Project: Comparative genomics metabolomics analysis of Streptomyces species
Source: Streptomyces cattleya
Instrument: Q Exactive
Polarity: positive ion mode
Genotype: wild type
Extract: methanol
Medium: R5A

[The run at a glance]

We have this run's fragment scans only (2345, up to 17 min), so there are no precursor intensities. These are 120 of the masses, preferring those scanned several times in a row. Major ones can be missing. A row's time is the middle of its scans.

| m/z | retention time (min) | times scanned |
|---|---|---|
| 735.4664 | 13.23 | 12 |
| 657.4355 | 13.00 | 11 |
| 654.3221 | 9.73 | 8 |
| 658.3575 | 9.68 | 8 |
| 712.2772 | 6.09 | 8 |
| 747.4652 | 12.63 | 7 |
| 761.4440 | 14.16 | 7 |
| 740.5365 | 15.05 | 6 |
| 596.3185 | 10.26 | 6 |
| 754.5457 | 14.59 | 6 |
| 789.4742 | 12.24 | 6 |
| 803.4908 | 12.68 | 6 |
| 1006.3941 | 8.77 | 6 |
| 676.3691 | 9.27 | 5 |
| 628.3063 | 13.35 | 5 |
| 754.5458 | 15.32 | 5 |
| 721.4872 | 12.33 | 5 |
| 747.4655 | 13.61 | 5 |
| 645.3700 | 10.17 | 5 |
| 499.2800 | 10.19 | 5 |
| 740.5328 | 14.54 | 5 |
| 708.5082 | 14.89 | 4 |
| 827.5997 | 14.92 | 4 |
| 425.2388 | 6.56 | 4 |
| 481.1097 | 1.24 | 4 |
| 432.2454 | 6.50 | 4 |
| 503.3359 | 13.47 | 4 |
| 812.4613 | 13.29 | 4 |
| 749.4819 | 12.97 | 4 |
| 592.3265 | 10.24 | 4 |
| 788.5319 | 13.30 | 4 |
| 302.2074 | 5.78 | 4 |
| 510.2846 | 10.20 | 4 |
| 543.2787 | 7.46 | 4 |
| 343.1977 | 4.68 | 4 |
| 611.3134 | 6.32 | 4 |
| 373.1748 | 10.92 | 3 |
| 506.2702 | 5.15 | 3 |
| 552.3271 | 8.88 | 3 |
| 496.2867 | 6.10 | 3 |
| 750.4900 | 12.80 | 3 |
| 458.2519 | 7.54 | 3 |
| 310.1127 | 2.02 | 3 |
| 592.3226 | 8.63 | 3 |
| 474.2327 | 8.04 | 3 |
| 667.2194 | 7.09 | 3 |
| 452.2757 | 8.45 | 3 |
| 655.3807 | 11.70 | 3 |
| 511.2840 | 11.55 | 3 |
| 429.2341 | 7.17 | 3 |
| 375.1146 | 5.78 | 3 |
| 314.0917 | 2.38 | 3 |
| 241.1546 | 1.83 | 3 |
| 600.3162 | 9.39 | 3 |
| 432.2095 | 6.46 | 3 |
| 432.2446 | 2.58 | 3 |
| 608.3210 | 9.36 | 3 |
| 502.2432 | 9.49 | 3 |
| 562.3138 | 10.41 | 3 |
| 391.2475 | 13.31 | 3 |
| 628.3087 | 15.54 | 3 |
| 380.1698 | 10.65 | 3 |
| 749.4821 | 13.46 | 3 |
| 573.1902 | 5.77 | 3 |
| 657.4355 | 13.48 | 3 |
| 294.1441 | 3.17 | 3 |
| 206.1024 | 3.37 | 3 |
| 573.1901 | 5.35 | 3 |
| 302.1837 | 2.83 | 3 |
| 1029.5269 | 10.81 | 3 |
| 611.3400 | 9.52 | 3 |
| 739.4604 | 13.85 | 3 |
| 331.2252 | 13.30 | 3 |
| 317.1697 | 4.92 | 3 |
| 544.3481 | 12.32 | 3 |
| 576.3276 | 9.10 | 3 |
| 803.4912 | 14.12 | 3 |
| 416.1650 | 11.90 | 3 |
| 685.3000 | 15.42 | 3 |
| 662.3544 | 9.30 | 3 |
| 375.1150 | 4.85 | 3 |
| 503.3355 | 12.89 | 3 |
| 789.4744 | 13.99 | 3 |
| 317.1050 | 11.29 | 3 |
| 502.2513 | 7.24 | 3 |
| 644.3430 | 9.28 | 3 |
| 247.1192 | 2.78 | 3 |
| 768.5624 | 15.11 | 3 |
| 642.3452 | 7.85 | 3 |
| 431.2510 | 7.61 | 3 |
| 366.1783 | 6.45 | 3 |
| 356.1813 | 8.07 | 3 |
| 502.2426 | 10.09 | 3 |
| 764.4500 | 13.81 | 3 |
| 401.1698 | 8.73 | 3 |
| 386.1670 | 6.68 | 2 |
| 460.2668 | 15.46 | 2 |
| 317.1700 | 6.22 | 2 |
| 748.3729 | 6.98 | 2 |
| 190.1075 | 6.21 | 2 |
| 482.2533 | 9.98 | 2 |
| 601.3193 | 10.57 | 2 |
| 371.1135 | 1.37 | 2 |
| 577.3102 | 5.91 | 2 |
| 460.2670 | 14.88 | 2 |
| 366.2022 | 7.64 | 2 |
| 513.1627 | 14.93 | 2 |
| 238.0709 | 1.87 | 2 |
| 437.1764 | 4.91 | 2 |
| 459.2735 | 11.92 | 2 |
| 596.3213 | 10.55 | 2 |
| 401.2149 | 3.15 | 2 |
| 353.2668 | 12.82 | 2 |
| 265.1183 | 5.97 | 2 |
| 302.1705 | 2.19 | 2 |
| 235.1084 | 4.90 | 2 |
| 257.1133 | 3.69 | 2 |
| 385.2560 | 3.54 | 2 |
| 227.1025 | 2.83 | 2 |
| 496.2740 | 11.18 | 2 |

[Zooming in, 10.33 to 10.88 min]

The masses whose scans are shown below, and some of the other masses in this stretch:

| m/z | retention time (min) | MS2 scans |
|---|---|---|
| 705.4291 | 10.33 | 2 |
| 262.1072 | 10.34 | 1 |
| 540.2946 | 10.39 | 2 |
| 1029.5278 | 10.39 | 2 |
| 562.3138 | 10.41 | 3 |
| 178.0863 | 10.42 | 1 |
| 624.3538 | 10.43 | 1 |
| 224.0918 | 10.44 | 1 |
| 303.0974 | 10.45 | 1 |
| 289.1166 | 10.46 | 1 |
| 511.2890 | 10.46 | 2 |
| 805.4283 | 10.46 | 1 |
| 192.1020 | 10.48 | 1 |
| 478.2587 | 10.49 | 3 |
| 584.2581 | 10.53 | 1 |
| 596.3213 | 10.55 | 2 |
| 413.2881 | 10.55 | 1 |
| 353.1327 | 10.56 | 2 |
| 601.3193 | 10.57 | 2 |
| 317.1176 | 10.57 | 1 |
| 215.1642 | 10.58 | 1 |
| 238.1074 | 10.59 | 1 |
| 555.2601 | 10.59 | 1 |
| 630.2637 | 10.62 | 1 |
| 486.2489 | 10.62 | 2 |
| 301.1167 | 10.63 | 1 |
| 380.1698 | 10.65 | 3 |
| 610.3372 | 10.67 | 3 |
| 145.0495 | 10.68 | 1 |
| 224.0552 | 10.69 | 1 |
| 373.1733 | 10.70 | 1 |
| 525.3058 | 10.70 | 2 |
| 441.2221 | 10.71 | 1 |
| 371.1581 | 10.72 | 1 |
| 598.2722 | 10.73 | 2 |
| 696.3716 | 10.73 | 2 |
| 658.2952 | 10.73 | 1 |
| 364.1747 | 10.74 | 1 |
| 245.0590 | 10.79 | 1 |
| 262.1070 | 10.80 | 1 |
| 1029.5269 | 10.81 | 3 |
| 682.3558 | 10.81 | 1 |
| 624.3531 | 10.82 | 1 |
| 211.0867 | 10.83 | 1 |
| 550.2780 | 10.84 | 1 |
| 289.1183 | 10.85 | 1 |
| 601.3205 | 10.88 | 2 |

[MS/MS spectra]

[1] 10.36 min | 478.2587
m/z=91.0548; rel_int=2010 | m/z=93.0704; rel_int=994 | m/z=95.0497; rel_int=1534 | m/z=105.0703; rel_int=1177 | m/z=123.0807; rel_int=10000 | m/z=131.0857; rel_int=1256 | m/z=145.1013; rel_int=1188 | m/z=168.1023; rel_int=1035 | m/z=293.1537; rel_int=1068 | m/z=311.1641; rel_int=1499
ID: Formula C29H35NO5 ([M+H]+), rings plus double bonds: 13. No structure assigned.
Fragment ions:
  311.1641: C20H23O3+
  293.1537: C20H21O2+
  168.1023: C9H14NO2+
  145.1013: C11H13+
  131.0857: C10H11+
  123.0807: C8H11O+
  105.0703: C8H9+
  95.0497: C6H7O+
  93.0704: C7H9+
  91.0548: C7H7+

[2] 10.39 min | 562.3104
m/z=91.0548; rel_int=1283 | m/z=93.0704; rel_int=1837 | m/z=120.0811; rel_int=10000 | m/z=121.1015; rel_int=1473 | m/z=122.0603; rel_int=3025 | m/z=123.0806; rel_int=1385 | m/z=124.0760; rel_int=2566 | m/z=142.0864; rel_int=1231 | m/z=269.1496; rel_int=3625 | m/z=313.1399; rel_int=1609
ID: Small ions: 142.0864 C7H12NO2+, 124.0760 C7H10NO+, 123.0806 C8H11O+, 122.0603 C7H8NO+, 121.1015 C9H13+, 120.0811 C8H10N+, 93.0704 C7H9+, 91.0548 C7H7+. No formula scored well. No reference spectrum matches.

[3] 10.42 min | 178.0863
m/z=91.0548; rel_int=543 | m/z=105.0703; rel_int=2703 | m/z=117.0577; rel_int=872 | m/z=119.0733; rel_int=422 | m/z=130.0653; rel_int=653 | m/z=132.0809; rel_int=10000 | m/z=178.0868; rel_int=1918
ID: Composition C10H12NO2+; not identified further. (p = 1.00).
Fragment ions:
  178.0868: precursor
  132.0809: C9H10N+ loss of CH2O2
  130.0653: C9H8N+ loss of CH4O2
  105.0703: C8H9+ loss of C2H3NO2
  91.0548: C7H7+ loss of C3H5NO2

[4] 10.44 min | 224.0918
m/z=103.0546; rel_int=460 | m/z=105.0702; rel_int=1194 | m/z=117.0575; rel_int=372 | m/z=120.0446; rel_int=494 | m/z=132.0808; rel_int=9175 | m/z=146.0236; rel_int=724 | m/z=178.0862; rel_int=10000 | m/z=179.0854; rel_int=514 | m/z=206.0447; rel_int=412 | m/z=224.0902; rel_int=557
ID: Level 3: related to the [M+H]+ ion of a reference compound, CC(C)CC(NC(Cc1ccccc1)C(=O)O)C(=O)O, with -C4H8 (-56.0626 Da). That gives C11H13NO4 ([M+H]+). The formula is firmer than the structure.
Fragment ions:
  224.0902: precursor
  178.0862: C10H12NO2+ loss of CH2O2
  132.0808: C9H10N+ loss of C2H4O4
  105.0702: C8H9+
  103.0546: C8H7+

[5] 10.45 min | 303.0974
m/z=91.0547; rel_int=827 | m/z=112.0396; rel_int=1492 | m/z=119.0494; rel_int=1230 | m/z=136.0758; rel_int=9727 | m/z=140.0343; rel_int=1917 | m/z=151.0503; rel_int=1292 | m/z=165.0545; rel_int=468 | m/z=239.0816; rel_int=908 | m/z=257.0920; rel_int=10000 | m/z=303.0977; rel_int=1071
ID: C15H15N2O5+; most likely C15H14N2O5 as [M+H]+. No structure assigned. (p = 0.85). Likely class: Carboxylic acids and derivatives.
Possible structures for C15H14N2O5 [M+H]+ (probability):
  O=C(NC(Cc1ccc(O)cc1)C(=O)O)c1ncccc1O, p=34%
  O=C(NC(Cc1ccc(O)cc1)C(=O)O)c1cccnc1O (in silico), p=7%
  none of these, p=59%
Fragment ions:
  303.0977: precursor
  257.0920: C14H13N2O3+ loss of CH2O2
  239.0816: C14H11N2O2+ loss of CH2O2 + H2O
  165.0545: C9H9O3+
  151.0503: C7H7N2O2+
  140.0343: C6H6NO3+
  136.0758: C8H10NO+
  119.0494: C8H7O+
  112.0396: C5H6NO2+
  91.0547: C7H7+

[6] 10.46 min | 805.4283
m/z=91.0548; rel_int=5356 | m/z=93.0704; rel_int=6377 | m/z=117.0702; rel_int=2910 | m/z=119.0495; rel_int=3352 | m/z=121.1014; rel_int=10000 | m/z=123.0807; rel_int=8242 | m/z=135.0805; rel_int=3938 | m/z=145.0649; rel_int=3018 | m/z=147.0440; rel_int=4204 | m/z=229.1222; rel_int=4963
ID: Small ions: 135.0805 C9H11O+, 123.0807 C8H11O+, 121.1014 C9H13+, 117.0702 C9H9+, 93.0704 C7H9+, 91.0548 C7H7+. No formula scored well. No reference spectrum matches.

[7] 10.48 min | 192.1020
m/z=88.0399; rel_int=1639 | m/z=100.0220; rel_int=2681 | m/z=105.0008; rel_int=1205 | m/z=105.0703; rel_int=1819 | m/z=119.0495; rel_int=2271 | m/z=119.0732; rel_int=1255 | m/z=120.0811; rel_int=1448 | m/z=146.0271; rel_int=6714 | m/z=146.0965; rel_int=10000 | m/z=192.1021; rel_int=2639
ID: Composition C11H14NO2+; not identified further. (p = 0.99).
Fragment ions:
  192.1021: precursor
  146.0965: C10H12N+ loss of CH2O2
  120.0811: C8H10N+ loss of C3H4O2
  119.0732: C8H9N+•
  119.0495: C8H7O+ loss of C3H7NO
  105.0703: C8H9+ loss of C3H5NO2
  88.0399: C3H6NO2+

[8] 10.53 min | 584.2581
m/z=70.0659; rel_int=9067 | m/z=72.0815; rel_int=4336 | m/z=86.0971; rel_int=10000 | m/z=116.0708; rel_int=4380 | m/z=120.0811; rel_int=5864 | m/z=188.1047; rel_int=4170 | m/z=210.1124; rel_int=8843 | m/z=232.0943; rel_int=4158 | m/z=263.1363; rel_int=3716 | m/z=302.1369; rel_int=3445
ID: Small ions: 120.0811 C8H10N+, 116.0708 C5H10NO2+. No formula scored well. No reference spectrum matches.

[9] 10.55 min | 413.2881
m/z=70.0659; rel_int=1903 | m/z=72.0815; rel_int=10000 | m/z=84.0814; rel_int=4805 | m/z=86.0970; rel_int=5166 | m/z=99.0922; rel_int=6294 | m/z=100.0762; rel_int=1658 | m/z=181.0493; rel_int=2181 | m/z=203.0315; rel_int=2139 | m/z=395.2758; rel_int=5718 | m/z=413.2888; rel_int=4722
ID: Tentatively Leupeptin analogue LVR (or VLR), CC(=O)NC(CC(C)C)C(=O)NC(C(=O)NC(C=O)CCCN=C(N)N)C(C)C or a related isomer (C19H36N6O4, [M+H]+). (p = 0.69). Likely class: Carboxylic acids and derivatives.
Fragment ions:
  413.2888: precursor
  181.0493: C9H9O4+
  100.0762: C5H10NO+
  99.0922: C5H11N2+
  86.0970: C5H12N+
  84.0814: C5H10N+
  72.0815: C4H10N+
  70.0659: C4H8N+

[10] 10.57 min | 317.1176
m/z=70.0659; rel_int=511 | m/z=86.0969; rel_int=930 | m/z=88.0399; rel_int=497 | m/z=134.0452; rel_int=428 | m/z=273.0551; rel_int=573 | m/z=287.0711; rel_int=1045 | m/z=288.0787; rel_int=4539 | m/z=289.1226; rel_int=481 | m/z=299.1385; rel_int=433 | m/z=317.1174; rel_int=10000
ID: Losses from the precursor: CO to 289.1226. Small ions: 88.0399 C3H6NO2+, 86.0969 C5H12N+. No formula scored well. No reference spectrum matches.

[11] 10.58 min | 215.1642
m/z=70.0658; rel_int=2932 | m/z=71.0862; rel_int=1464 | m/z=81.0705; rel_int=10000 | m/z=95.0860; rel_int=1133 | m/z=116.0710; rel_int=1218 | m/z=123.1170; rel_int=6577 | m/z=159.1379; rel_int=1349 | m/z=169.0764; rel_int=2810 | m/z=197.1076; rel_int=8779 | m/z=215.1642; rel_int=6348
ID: Small ions: 159.1379 C9H19O2+, 123.1170 C9H15+, 95.0860 C7H11+, 81.0705 C6H9+. No formula scored well. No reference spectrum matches.

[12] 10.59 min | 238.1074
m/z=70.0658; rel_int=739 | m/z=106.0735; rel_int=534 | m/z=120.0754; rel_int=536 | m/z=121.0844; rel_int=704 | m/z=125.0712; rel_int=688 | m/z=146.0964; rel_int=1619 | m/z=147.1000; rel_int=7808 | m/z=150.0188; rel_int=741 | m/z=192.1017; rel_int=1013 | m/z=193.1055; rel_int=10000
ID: C12H16NO4+; most likely C12H15NO4 as [M+H]+. No structure assigned. Much of the strong signal is not assigned to this ion.

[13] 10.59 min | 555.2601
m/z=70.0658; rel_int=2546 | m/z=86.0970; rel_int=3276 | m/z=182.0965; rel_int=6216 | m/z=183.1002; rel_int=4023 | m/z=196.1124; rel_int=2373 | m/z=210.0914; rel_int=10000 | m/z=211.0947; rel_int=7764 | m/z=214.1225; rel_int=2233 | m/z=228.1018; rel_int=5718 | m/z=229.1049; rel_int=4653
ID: Small ions: 86.0970 C5H12N+. No formula scored well. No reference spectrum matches.

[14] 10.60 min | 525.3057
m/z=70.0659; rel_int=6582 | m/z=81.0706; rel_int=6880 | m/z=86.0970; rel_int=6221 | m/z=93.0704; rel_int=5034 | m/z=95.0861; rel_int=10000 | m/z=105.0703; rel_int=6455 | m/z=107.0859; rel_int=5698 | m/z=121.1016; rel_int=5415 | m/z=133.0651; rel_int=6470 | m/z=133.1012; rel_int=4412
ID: Small ions: 133.1012 C10H13+, 121.1016 C9H13+, 107.0859 C8H11+, 105.0703 C8H9+, 95.0861 C7H11+, 93.0704 C7H9+, 86.0970 C5H12N+. No formula scored well. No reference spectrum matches.

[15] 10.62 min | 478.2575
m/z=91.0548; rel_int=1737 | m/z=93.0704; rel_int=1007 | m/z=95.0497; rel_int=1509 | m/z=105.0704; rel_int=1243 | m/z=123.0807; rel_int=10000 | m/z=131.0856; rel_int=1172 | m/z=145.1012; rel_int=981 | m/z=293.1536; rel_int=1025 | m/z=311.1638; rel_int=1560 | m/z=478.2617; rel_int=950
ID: Small ions: 145.1012 C11H13+, 131.0856 C10H11+, 123.0807 C8H11O+, 105.0704 C8H9+, 95.0497 C6H7O+, 93.0704 C7H9+, 91.0548 C7H7+. Tentative formulas, best first: C29H36NO5+ 0.11. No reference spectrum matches.

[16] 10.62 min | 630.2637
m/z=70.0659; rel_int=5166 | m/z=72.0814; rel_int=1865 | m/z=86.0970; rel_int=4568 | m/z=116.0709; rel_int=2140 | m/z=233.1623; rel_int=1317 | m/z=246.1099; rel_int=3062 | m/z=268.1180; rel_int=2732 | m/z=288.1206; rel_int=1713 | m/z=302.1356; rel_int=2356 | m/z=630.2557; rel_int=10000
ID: Small ions: 116.0709 C5H10NO2+, 86.0970 C5H12N+, 72.0814 C4H10N+. No formula scored well. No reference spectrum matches.

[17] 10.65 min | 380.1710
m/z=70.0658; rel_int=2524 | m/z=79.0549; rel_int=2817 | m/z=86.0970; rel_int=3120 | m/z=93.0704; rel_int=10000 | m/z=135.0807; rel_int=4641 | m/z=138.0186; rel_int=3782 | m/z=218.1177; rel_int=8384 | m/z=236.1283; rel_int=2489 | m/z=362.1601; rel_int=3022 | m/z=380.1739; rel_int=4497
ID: C19H26NO7+; most likely C19H25NO7 as [M+H]+. No structure assigned. (p = 0.77).
Fragment ions:
  380.1739: precursor
  362.1601: C19H24NO6+ loss of H2O
  236.1283: C13H18NO3+
  218.1177: C13H16NO2+
  138.0186: C6H4NO3+
  135.0807: C9H11O+
  93.0704: C7H9+
  86.0970: C5H12N+
  79.0549: C6H7+
  70.0658: C4H8N+

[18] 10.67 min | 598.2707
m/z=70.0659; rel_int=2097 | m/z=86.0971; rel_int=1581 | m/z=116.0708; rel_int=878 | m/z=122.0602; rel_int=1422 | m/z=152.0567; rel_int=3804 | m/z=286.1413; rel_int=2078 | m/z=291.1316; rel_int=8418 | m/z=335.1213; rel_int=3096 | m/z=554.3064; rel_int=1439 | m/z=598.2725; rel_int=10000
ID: Small ions: 122.0602 C7H8NO+, 116.0708 C5H10NO2+. No formula scored well. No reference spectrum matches.

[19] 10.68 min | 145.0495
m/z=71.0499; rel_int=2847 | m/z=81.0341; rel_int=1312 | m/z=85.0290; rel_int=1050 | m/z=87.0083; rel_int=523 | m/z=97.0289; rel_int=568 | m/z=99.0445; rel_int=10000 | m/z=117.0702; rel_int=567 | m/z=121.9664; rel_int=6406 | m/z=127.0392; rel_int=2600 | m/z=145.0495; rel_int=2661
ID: Composition C6H9O4+; not identified further. (p = 1.00).
Fragment ions:
  145.0495: precursor
  127.0392: C6H7O3+ loss of H2O
  99.0445: C5H7O2+ loss of CH2O2
  97.0289: C5H5O2+ loss of CH4O2
  87.0083: C3H3O3+ loss of C3H6O
  85.0290: C4H5O2+ loss of C2H4O2
  81.0341: C5H5O+ loss of CH2O2 + H2O
  71.0499: C4H7O+ loss of C2H2O3

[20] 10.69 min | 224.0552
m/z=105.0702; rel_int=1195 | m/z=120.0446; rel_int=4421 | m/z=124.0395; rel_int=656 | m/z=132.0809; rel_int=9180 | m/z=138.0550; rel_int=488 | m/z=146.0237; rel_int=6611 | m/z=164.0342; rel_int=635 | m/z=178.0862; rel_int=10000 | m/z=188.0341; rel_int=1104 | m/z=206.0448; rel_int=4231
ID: Composition C10H10NO5+; not identified further. (p = 1.00).
Fragment ions:
  206.0448: C10H8NO4+ loss of H2O
  188.0341: C10H6NO3+ loss of 2 H2O
  164.0342: C8H6NO3+ loss of C2H4O2
  138.0550: C7H8NO2+ loss of C3H2O3
  124.0395: C6H6NO2+
  120.0446: C7H6NO+
  105.0702: C8H9+

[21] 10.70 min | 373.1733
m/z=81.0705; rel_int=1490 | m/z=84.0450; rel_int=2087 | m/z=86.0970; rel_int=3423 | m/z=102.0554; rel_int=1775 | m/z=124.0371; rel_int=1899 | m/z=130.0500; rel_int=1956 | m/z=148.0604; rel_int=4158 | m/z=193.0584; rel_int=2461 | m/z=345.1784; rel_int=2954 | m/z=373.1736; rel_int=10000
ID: Ion formula probably C18H26N2NaO5+. (p = 0.61).
Fragment ions:
  373.1736: precursor
  345.1784: C17H26N2NaO4+ loss of CO
  193.0584: C7H10N2NaO3+
  148.0604: C5H10NO4+
  130.0500: C5H8NO3+
  124.0371: C4H7NNaO2+
  102.0554: C4H8NO2+
  86.0970: C5H12N+
  84.0450: C4H6NO+
  81.0705: C6H9+

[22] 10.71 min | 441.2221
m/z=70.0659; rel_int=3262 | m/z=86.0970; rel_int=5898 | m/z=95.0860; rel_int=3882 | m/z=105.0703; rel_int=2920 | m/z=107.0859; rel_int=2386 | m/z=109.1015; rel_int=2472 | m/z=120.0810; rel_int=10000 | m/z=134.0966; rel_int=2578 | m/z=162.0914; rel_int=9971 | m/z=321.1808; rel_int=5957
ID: Small ions: 162.0914 C10H12NO+, 134.0966 C9H12N+, 120.0810 C8H10N+, 109.1015 C8H13+, 107.0859 C8H11+, 105.0703 C8H9+, 95.0860 C7H11+, 86.0970 C5H12N+. No formula scored well. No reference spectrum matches.

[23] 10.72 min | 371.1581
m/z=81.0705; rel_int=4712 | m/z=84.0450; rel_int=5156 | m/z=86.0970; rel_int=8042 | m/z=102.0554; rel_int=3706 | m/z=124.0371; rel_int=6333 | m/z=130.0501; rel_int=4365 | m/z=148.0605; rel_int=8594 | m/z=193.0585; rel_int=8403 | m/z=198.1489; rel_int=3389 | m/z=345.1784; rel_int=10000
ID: Small ions: 148.0605 C5H10NO4+, 130.0501 C5H8NO3+, 102.0554 C4H8NO2+, 86.0970 C5H12N+, 84.0450 C4H6NO+. No formula scored well. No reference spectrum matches.

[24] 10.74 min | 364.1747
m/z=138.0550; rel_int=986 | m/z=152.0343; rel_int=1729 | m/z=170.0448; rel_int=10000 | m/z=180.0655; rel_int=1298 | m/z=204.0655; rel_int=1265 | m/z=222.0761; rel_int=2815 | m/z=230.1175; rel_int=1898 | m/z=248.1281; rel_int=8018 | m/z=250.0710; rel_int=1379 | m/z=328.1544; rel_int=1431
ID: C19H26NO6+; most likely C19H25NO6 as [M+H]+. No structure assigned. (p = 0.95).
Fragment ions:
  328.1544: C19H22NO4+ loss of 2 H2O
  250.0710: C12H12NO5+
  248.1281: C14H18NO3+
  230.1175: C14H16NO2+
  222.0761: C11H12NO4+
  204.0655: C11H10NO3+
  180.0655: C9H10NO3+
  170.0448: C7H8NO4+
  152.0343: C7H6NO3+
  138.0550: C7H8NO2+

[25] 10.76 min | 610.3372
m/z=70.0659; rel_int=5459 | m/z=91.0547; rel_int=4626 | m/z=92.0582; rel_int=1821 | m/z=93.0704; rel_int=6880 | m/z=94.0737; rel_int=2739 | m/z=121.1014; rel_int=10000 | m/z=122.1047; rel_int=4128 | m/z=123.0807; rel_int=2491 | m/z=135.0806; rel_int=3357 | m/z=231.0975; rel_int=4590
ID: Ion formula probably C35H48NO8+. This scan alone may not settle the call. (p = 0.77).
Fragment ions:
  135.0806: C9H11O+
  123.0807: C8H11O+
  121.1014: C9H13+
  93.0704: C7H9+
  91.0547: C7H7+
  70.0659: C4H8N+

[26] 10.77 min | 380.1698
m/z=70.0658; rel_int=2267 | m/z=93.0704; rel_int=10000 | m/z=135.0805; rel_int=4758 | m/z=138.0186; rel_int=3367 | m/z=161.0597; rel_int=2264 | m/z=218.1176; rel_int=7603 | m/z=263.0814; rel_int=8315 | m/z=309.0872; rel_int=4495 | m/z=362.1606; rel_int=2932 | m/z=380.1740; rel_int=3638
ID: C19H26NO7+; most likely C19H25NO7 as [M+H]+. No structure assigned. (p = 0.76).
Fragment ions:
  380.1740: precursor
  362.1606: C19H24NO6+ loss of H2O
  218.1176: C13H16NO2+
  161.0597: C10H9O2+
  138.0186: C6H4NO3+
  135.0805: C9H11O+
  93.0704: C7H9+
  70.0658: C4H8N+

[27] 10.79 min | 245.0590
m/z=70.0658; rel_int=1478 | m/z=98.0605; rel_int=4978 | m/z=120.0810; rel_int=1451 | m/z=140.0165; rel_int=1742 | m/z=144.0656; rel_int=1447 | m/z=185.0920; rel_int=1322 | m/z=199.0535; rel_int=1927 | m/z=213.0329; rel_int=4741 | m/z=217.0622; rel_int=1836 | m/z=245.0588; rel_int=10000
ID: Ion formula probably C9H13N2O4S+. (p = 0.59).
Fragment ions:
  245.0588: precursor
  213.0329: C8H9N2O3S+ loss of CH4O
  199.0535: C8H11N2O2S+ loss of CH2O2
  185.0920: C8H13N2O3+ loss of COS
  144.0656: C6H10NO3+
  140.0165: C6H6NOS+
  120.0810: C8H10N+
  98.0605: C5H8NO+
  70.0658: C4H8N+

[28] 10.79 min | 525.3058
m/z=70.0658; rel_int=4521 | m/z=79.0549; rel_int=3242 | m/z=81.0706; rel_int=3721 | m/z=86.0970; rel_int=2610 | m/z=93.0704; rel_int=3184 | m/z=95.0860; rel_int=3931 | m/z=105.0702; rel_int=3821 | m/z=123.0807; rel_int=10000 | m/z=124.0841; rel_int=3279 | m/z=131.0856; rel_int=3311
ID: Small ions: 131.0856 C10H11+, 123.0807 C8H11O+, 105.0702 C8H9+, 95.0860 C7H11+, 93.0704 C7H9+, 86.0970 C5H12N+. No formula scored well. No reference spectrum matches.

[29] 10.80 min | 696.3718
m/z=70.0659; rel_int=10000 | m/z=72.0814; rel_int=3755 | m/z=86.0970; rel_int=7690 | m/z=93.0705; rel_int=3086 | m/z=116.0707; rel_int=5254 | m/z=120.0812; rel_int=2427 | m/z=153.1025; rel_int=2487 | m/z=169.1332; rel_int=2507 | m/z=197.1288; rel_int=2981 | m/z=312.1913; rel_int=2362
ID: Small ions: 153.1025 C8H13N2O+, 120.0812 C8H10N+, 116.0707 C5H10NO2+, 93.0705 C7H9+, 86.0970 C5H12N+. No formula scored well. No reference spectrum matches.

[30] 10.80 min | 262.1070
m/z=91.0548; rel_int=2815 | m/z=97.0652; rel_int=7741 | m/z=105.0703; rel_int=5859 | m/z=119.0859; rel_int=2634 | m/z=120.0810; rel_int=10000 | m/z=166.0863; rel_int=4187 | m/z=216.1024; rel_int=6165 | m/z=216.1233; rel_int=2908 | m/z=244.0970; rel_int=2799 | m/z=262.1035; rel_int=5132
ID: C14H16NO4+; most likely C14H15NO4 as [M+H]+. No structure assigned. (p = 0.84). Likely class: Carboxylic acids and derivatives.
Fragment ions:
  244.0970: C14H14NO3+ loss of H2O
  216.1024: C13H14NO2+ loss of CH2O2
  166.0863: C9H12NO2+ loss of C5H4O2
  120.0810: C8H10N+
  119.0859: C9H11+
  105.0703: C8H9+
  97.0652: C6H9O+
  91.0548: C7H7+

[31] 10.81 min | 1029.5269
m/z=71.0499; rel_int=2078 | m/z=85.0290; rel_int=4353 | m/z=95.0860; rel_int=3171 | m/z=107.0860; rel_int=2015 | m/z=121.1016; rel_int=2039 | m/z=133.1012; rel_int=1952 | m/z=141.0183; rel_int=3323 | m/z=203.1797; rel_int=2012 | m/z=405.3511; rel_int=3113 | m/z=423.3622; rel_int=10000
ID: Likely Pisumsaponin I, CC1OC(OC2C(OC3C(OC4CCC5(C)C(CCC6(C)C5CC=C5C7CC(C)(C)CC(OC(=O)CC(=O)O)C7(C)CCC56C)C4(C)CO)OC(C(=O)O)C(O)C3O)OC(CO)C(O)C2O)C(O)C(O)C1O or a close isomer (C51H80O21, [M+H]+). (p = 0.80). Likely class: Prenol lipids.
Possible structures for C51H80O21 [M+H]+ (probability):
  Pisumsaponin I, CC1OC(OC2C(OC3C(OC4CCC5(C)C(CCC6(C)C5CC=C5C7CC(C)(C)CC(OC(=O)CC(=O)O)C7(C)CCC56C)C4(C)CO)OC(C(=O)O)C(O)C3O)OC(CO)C(O)C2O)C(O)C(O)C1O, p=8%
  3-(4'O-Malonyl)Rha(1-2)Gal(1-2)GluA-Soyasaponenol B( NMR), CC1OC(OC2C(OC3C(OC4CCC5(C)C(CCC6(C)C5CC=C5C7CC(C)(C)CC(O)C7(C)CCC56C)C4(C)CO)OC(C(=O)O)C(O)C3O)OC(CO)C(O)C2O)C(O)C(O)C1OC(=O)CC(=O)O, p=6%
  none of these, p=86%
Fragment ions:
  423.3622: C30H47O+
  405.3511: C30H45+
  203.1797: C15H23+
  141.0183: C6H5O4+
  133.1012: C10H13+
  121.1016: C9H13+
  107.0860: C8H11+
  95.0860: C7H11+
  85.0290: C4H5O2+
  71.0499: C4H7O+

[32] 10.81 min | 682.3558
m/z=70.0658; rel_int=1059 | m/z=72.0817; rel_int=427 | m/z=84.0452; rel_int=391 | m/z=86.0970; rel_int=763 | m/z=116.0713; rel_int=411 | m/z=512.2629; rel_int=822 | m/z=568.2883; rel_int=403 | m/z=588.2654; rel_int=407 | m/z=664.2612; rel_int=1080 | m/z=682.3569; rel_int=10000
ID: Small ions: 116.0713 C5H10NO2+, 86.0970 C5H12N+. No formula scored well. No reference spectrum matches.

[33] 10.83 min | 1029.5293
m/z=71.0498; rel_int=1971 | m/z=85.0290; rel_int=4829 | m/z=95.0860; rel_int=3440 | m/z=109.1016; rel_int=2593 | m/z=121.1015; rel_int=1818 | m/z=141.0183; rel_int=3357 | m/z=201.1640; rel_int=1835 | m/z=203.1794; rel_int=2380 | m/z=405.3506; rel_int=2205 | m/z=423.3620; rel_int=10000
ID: Likely Pisumsaponin I, CC1OC(OC2C(OC3C(OC4CCC5(C)C(CCC6(C)C5CC=C5C7CC(C)(C)CC(OC(=O)CC(=O)O)C7(C)CCC56C)C4(C)CO)OC(C(=O)O)C(O)C3O)OC(CO)C(O)C2O)C(O)C(O)C1O or a close isomer (C51H80O21, [M+H]+). (p = 0.75).
Possible structures for C51H80O21 [M+H]+ (probability):
  Pisumsaponin I, CC1OC(OC2C(OC3C(OC4CCC5(C)C(CCC6(C)C5CC=C5C7CC(C)(C)CC(OC(=O)CC(=O)O)C7(C)CCC56C)C4(C)CO)OC(C(=O)O)C(O)C3O)OC(CO)C(O)C2O)C(O)C(O)C1O, p=10%
  none of these, p=90%
Fragment ions:
  423.3620: C30H47O+
  203.1794: C15H23+
  201.1640: C15H21+
  141.0183: C6H5O4+
  121.1015: C9H13+
  109.1016: C8H13+
  95.0860: C7H11+
  85.0290: C4H5O2+
  71.0498: C4H7O+

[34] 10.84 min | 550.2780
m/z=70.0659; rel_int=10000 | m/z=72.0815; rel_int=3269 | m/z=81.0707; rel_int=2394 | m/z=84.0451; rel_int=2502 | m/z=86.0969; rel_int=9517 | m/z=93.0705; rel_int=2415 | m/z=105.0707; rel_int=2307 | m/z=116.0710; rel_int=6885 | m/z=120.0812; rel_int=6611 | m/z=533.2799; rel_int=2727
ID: Small ions: 120.0812 C8H10N+, 116.0710 C5H10NO2+, 93.0705 C7H9+, 86.0969 C5H12N+. No formula scored well. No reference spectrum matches.

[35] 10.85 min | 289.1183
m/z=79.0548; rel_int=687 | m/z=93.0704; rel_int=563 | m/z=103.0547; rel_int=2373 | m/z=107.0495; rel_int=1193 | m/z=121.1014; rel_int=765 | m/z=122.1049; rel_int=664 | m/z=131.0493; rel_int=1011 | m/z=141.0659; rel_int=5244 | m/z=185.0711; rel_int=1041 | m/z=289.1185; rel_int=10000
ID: Ion formula probably C15H17N2O4+. Another ion of the same compound would help confirm this. (p = 0.73).
Fragment ions:
  289.1185: precursor
  185.0711: C11H9N2O+
  141.0659: C6H9N2O2+
  131.0493: C9H7O+
  121.1014: C9H13+
  107.0495: C7H7O+
  103.0547: C8H7+
  93.0704: C7H9+
  79.0548: C6H7+

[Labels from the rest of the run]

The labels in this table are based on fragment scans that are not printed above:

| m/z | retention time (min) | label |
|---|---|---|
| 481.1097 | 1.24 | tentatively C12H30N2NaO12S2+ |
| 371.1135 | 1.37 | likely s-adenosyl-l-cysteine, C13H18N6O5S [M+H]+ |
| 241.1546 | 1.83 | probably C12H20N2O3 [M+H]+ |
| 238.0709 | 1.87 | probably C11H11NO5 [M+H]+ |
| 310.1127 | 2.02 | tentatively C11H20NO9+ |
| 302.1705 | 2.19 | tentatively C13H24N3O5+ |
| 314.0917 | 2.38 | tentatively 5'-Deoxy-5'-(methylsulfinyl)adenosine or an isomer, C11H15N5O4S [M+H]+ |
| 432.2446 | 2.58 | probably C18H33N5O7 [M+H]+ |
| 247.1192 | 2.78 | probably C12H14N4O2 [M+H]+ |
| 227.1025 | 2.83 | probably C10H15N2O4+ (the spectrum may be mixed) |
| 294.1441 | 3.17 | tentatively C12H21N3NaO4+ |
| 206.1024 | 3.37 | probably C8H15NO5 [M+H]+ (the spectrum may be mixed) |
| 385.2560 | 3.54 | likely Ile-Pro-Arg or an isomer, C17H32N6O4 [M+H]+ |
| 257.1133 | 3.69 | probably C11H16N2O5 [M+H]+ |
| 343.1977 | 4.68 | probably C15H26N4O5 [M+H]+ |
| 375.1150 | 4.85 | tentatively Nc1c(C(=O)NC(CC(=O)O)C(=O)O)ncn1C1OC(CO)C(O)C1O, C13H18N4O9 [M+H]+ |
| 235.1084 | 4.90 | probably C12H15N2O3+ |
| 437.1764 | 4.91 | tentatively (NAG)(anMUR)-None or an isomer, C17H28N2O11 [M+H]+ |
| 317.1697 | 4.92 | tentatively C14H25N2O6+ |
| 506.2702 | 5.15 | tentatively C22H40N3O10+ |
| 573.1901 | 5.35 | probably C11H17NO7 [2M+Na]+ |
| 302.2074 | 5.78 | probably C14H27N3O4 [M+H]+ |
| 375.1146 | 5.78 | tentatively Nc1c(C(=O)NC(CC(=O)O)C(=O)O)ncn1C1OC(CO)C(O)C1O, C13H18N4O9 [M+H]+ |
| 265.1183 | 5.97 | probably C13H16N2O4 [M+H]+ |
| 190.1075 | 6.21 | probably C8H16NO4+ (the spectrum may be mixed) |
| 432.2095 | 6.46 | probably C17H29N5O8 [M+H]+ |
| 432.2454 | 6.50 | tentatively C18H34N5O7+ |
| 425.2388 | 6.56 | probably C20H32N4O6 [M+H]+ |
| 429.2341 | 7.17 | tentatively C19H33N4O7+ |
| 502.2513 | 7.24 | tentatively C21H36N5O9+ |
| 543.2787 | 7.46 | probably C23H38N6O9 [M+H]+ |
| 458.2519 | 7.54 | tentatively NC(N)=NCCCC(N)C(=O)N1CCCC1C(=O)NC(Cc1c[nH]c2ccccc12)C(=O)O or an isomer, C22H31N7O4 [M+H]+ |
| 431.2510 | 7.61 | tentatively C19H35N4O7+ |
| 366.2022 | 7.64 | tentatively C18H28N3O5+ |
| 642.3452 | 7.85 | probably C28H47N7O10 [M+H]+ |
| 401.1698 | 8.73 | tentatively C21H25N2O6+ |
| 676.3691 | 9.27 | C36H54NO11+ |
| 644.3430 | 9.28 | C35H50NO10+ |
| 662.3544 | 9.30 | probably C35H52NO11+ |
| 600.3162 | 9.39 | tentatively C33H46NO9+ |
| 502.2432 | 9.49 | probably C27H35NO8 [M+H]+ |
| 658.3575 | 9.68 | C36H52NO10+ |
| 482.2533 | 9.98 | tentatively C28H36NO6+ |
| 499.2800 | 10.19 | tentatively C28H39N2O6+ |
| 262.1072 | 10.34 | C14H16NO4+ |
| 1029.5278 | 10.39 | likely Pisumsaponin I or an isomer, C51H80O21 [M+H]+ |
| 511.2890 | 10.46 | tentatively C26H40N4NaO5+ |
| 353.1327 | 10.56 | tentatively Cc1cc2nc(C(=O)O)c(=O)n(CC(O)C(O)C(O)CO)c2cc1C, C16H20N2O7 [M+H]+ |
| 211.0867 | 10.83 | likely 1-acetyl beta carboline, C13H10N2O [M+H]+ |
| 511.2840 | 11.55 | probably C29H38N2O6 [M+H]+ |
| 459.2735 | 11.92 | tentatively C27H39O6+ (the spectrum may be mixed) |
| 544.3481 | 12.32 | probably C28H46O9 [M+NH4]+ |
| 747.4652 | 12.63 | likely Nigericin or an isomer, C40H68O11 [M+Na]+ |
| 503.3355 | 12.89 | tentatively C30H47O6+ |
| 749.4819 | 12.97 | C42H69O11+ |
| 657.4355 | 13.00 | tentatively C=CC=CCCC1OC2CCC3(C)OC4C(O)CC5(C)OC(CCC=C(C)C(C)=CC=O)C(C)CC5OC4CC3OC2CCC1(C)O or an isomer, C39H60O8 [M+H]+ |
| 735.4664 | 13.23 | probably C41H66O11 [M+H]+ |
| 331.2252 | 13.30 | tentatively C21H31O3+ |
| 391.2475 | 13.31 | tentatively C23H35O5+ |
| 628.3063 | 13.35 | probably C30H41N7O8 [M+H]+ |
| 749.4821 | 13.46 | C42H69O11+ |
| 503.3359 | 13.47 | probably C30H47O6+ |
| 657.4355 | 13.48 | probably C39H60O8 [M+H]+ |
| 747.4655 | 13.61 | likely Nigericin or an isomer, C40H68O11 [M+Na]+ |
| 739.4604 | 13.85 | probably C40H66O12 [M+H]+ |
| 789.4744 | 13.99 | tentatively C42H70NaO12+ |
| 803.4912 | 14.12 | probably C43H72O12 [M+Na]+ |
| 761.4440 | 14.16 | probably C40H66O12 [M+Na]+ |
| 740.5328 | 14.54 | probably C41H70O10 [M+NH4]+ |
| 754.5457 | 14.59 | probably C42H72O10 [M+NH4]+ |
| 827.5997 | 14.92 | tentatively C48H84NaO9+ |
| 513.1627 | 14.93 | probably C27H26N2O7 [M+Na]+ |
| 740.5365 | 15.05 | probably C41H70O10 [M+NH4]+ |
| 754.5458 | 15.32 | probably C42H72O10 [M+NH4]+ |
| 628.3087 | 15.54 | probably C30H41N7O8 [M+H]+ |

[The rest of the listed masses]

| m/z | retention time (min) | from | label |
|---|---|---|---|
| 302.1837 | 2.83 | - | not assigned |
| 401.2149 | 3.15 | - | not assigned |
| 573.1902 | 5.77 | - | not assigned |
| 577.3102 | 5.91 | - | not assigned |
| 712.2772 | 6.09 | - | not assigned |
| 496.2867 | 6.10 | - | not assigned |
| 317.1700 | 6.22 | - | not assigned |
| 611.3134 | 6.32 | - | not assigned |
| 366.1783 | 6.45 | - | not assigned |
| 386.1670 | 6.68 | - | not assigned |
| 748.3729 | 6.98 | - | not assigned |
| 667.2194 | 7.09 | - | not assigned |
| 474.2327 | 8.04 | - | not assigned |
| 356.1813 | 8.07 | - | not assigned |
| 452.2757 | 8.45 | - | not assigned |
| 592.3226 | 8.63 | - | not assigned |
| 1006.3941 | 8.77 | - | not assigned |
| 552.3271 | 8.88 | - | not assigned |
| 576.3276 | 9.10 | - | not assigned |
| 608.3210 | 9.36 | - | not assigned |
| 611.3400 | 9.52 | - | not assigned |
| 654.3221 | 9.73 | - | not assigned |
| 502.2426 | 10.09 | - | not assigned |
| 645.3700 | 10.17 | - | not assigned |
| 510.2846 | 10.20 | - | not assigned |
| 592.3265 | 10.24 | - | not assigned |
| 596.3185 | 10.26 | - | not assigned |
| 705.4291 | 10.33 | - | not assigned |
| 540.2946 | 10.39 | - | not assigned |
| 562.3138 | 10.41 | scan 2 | not assigned |
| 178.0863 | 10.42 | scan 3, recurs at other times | C10H12NO2+ (perhaps background, or a peak's tail) |
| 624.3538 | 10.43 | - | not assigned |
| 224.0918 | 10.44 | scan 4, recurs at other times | probably C11H13NO4 [M+H]+ (perhaps background, or a peak's tail) |
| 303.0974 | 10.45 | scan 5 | probably C15H14N2O5 [M+H]+ |
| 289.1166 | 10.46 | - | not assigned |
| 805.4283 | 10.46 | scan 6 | not assigned |
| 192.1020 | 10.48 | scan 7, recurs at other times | C11H14NO2+ (perhaps background, or a peak's tail) |
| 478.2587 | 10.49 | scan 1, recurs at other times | probably C29H35NO5 [M+H]+ (perhaps background, or a peak's tail) |
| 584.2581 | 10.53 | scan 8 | not assigned |
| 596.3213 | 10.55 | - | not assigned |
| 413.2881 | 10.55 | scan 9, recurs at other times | tentatively Leupeptin analogue LVR (or VLR) or an isomer, C19H36N6O4 [M+H]+ (perhaps background, or a peak's tail) |
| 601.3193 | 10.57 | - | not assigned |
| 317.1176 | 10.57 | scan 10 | not assigned |
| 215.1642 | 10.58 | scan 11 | not assigned |
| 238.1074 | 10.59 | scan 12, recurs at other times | probably C12H15NO4 [M+H]+ (the spectrum may be mixed) (perhaps background, or a peak's tail) |
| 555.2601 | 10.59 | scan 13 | not assigned |
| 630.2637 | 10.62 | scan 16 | not assigned |
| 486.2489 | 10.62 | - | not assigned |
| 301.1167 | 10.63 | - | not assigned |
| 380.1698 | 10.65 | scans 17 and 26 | probably C19H25NO7 [M+H]+ |
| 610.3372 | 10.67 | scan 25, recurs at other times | tentatively C35H48NO8+ (perhaps background, or a peak's tail) |
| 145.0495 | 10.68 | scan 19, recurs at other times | C6H9O4+ (perhaps background, or a peak's tail) |
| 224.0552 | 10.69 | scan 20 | C10H10NO5+ |
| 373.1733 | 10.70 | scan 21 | tentatively C18H26N2NaO5+ |
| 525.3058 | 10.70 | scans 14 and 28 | not assigned |
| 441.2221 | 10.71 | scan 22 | not assigned |
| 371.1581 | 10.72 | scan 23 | not assigned |
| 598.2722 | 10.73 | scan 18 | not assigned |
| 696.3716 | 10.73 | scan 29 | not assigned |
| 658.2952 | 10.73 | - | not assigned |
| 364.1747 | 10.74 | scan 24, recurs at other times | probably C19H25NO6 [M+H]+ (perhaps background, or a peak's tail) |
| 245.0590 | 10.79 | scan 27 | tentatively C9H13N2O4S+ |
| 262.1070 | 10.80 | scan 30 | probably C14H15NO4 [M+H]+ |
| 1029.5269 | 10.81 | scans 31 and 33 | likely Pisumsaponin I or an isomer, C51H80O21 [M+H]+ |
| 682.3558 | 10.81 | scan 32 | not assigned |
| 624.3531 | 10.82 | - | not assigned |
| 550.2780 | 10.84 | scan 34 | not assigned |
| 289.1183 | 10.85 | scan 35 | tentatively C15H17N2O4+ |
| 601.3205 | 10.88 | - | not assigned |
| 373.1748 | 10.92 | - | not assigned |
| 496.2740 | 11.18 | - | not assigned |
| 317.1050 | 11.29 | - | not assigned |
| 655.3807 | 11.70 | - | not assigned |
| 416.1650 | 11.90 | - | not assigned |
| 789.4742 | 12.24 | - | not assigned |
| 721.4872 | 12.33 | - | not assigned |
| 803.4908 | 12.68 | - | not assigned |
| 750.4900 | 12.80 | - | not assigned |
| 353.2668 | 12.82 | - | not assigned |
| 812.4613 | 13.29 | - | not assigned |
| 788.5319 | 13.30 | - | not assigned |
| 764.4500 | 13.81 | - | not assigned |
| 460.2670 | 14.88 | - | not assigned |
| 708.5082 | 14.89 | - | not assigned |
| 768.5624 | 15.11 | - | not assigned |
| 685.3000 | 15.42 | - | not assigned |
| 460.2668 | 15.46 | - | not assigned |